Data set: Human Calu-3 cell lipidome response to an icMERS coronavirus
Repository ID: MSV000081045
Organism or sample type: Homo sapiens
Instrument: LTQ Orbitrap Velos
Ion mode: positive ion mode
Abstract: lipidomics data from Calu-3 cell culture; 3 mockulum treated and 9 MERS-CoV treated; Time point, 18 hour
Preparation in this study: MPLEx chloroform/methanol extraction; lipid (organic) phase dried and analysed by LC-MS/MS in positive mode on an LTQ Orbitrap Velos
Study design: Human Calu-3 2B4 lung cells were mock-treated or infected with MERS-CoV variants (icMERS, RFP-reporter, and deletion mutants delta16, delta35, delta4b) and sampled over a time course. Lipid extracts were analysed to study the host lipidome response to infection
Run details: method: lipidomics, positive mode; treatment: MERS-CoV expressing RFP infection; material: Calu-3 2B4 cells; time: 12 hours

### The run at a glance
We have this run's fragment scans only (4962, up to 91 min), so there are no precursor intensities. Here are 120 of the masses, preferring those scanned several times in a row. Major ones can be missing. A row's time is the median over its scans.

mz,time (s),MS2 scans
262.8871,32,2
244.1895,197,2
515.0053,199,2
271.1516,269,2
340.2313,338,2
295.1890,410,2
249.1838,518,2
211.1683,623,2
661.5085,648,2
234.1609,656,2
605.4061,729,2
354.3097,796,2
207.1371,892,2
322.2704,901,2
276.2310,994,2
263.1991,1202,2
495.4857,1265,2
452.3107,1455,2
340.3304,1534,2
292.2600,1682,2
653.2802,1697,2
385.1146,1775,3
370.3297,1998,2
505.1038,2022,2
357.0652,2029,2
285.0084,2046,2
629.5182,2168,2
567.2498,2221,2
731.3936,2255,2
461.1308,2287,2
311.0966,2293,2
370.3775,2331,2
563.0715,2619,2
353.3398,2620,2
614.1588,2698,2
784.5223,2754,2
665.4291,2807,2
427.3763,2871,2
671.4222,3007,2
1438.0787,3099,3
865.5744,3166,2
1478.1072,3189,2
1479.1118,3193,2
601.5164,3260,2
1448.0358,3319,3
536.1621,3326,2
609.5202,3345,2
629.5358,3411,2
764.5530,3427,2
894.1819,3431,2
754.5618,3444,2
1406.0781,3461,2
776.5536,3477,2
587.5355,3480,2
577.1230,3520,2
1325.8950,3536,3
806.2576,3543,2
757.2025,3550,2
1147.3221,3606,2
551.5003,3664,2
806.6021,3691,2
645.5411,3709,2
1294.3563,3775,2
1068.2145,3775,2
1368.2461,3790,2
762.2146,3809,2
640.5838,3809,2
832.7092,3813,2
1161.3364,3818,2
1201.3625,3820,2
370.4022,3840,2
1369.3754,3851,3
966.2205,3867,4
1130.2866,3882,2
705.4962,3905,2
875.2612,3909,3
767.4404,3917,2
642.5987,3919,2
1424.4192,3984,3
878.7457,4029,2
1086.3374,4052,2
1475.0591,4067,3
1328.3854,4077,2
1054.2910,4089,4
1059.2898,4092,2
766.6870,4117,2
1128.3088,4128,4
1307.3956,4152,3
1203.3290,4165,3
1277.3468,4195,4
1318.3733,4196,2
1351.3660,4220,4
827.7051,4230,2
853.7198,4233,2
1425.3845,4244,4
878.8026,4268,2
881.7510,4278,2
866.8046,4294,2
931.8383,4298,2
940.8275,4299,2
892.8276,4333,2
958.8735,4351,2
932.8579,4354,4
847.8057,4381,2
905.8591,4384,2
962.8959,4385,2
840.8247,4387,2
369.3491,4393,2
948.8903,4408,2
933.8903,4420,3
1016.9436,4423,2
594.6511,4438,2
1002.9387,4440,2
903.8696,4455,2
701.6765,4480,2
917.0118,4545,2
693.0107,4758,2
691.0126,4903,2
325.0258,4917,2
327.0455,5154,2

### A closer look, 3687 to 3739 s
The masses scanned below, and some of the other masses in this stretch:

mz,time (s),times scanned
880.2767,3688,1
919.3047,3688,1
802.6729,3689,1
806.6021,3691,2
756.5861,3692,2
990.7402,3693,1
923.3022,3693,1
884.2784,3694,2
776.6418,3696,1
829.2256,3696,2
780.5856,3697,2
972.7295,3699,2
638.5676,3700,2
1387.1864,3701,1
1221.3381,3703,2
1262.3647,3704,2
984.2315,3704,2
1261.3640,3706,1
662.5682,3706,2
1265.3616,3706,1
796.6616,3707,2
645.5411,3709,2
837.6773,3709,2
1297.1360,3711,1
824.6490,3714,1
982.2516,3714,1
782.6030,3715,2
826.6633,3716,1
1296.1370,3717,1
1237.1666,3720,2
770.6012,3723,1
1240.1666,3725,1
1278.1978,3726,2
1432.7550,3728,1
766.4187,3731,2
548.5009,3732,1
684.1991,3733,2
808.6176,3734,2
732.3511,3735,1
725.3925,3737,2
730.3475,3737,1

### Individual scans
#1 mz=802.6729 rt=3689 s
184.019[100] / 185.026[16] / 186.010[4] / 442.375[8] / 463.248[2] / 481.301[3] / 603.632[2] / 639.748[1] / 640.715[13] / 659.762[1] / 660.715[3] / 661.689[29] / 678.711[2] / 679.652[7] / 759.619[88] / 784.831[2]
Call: Composition C46H92NO9+; not identified further. A better scan would help confirm this.

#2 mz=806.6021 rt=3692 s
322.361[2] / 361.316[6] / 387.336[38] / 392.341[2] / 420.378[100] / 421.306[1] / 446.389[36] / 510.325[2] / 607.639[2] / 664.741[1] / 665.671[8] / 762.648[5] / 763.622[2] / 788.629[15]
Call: Composition C47H85NO7P+; not identified further. A better scan would help confirm this.

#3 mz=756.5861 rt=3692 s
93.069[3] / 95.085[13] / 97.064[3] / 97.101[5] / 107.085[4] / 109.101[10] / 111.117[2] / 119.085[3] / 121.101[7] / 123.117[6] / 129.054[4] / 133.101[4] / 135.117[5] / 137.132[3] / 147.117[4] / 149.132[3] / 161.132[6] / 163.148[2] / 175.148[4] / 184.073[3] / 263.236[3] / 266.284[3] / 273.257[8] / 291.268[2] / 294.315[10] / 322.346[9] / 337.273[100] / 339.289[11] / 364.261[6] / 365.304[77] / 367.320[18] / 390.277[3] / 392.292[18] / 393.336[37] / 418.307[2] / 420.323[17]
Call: Composition C43H83NO7P+; not identified further. Class: Glycerophospholipids.

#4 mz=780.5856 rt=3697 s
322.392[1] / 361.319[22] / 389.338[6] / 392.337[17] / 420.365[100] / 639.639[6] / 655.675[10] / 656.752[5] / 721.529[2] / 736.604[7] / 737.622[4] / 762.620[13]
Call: Best ion formula, uncertain: C45H83NO7P+. A better scan would help confirm this.

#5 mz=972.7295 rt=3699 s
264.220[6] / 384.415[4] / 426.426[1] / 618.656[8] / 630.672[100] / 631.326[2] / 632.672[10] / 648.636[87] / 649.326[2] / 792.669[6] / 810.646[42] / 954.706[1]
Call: Composition C54H102NO13+; not identified further. A better scan would help confirm this.

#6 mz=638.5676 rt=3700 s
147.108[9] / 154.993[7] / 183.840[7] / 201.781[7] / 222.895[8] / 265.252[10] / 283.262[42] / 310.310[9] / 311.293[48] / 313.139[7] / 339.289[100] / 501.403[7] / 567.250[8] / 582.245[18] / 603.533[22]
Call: Lipid: DG 18:1_18:1 (C39H72O5, [M+NH4]+). Double-bond positions are not determined.

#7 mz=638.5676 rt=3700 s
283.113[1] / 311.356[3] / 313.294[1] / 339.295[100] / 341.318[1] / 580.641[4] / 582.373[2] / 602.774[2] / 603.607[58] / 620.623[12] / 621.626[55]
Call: Best ion formula, uncertain: C39H76NO5+. Much of the strong signal is not assigned to this ion.

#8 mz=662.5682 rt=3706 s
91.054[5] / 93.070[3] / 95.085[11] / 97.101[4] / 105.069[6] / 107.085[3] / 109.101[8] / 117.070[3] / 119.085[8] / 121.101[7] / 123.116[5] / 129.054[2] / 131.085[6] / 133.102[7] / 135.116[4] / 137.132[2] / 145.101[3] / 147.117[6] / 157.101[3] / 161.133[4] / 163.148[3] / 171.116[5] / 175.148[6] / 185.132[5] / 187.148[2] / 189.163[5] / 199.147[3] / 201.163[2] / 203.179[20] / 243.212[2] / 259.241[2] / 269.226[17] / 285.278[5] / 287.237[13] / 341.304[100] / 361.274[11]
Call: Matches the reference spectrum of DG 18:0_20:4: C41H72O5, ion [M+NH4]+. Compound class: diacylglycerol.

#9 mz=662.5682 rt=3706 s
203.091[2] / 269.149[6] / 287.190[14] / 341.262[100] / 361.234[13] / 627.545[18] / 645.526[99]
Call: Best ion formula, uncertain: C41H76NO5+. A better scan would help confirm this. Much of the strong signal is not assigned to this ion.

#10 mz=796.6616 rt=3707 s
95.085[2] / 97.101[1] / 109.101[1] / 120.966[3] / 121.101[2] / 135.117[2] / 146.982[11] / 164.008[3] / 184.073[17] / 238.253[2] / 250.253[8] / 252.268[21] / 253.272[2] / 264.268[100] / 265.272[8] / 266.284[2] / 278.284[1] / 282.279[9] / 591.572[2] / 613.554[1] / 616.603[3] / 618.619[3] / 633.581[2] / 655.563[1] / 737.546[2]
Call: [M+H]+ of HexCer 18:1;O2/23:1, C47H89NO8 (rule-based lipid annotation).

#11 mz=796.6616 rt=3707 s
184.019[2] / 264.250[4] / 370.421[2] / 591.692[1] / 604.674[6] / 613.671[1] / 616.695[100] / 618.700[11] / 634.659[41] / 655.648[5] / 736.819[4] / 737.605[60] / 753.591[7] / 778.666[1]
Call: Composition C47H90NO8+; not identified further. A better scan would help confirm this. Much of the strong signal is not assigned to this ion.

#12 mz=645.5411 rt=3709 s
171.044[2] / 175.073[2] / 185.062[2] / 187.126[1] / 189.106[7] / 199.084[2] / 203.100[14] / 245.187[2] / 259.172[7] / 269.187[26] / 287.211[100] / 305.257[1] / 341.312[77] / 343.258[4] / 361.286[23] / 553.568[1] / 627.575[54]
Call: Appears at about the same time as scan 8, and together they fit one molecule, C41H72O5, as [M+NH4]+ there and [M+H]+ here. So this ion is probably C41H73O5+.

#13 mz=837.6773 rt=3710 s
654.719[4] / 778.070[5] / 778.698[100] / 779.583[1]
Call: Composition C47H95N2NaO6P+; not identified further. A better scan would help confirm this.

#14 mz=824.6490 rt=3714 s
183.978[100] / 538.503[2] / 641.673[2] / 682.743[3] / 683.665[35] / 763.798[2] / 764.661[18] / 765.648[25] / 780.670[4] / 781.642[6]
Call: Best ion formula, uncertain: C48H91NO7P+. A better scan would help confirm this.

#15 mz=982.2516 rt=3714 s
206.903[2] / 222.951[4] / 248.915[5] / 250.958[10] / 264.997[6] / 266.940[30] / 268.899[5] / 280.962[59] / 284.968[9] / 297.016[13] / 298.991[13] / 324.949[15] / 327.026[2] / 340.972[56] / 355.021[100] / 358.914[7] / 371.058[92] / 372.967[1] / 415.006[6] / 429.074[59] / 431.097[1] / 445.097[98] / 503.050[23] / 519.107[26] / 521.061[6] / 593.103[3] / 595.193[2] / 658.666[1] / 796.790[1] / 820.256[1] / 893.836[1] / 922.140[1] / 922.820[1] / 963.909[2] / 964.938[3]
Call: Likely siloxane background ion. A better scan would help confirm this.

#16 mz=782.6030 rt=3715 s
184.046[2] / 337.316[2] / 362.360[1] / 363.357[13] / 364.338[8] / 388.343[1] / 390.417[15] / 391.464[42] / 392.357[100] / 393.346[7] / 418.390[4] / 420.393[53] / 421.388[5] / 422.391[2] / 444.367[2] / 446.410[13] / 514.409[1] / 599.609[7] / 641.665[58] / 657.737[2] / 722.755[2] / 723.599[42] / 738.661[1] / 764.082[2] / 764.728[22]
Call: Best ion formula, uncertain: C45H85NO7P+. A better scan would help confirm this.

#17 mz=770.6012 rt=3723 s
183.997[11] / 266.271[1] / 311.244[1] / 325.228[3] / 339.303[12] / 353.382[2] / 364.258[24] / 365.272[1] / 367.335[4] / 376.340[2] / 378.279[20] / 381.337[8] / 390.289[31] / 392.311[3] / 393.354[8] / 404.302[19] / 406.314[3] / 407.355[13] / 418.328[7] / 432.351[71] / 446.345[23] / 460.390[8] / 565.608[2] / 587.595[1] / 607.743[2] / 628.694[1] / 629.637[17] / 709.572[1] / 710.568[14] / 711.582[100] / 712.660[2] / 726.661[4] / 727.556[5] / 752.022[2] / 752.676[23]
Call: Best ion formula, uncertain: C44H85NO7P+.

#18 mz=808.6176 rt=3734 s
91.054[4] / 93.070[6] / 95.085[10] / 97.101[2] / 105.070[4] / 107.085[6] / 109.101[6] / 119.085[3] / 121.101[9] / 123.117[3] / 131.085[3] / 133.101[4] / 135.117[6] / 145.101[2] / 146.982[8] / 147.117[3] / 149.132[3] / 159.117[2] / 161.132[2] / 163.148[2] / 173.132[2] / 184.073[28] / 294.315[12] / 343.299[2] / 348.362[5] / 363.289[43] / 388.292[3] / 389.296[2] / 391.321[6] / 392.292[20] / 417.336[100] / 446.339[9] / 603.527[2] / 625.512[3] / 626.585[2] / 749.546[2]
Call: Composition C47H87NO7P+; not identified further.

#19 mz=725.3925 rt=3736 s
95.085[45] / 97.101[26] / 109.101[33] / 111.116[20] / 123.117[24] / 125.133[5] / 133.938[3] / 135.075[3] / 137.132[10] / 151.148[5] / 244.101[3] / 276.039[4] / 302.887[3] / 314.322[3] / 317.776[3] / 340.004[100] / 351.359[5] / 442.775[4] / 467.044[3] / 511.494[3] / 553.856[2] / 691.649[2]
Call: By mass alone: 123.117 C9H15+, 111.116 C8H15+, 109.101 C8H13+, 97.101 C7H13+, 95.085 C7H11+. No formula scored well. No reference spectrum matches.

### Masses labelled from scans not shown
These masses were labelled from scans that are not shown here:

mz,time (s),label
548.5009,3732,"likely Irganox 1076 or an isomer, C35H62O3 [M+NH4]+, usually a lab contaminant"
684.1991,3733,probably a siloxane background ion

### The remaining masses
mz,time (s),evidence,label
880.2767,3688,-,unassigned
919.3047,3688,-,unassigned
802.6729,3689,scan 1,probably C46H92NO9+
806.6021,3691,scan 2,probably C47H85NO7P+
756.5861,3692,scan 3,C43H83NO7P+
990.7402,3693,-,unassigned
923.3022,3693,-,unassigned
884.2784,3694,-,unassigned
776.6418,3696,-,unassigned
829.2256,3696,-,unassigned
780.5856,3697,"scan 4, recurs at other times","tentatively C45H83NO7P+ (perhaps background, or a peak's tail)"
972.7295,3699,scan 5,probably C54H102NO13+
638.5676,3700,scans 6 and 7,"DG 18:1_18:1, C39H72O5 [M+NH4]+"
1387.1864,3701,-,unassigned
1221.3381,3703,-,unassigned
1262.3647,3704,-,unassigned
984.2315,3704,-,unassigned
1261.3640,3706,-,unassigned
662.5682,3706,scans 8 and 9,"putatively DG 18:0_20:4, C41H72O5 [M+NH4]+"
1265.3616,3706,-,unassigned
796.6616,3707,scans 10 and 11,"HexCer 18:1;O2/23:1, C47H89NO8 [M+H]+"
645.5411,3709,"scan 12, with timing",probably [M+H]+ of the molecule that gives 662.5682 (putatively DG 18:0_20:4)
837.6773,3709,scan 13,probably C47H95N2NaO6P+
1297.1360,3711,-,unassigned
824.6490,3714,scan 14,tentatively C48H91NO7P+
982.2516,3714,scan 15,probably a siloxane background ion
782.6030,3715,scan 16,tentatively C45H85NO7P+
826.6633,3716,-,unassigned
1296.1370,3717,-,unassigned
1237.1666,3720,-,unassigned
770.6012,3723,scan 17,tentatively C44H85NO7P+
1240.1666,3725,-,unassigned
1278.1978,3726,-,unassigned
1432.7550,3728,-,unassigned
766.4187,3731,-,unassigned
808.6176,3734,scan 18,C47H87NO7P+
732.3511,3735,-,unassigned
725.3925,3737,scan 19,unassigned
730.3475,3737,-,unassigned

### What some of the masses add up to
- At 3706 s, 2 masses probably come from one molecule, putatively DG 18:0_20:4 (C41H72O5): 662.5682 [M+NH4]+ and 645.5411 [M+H]+.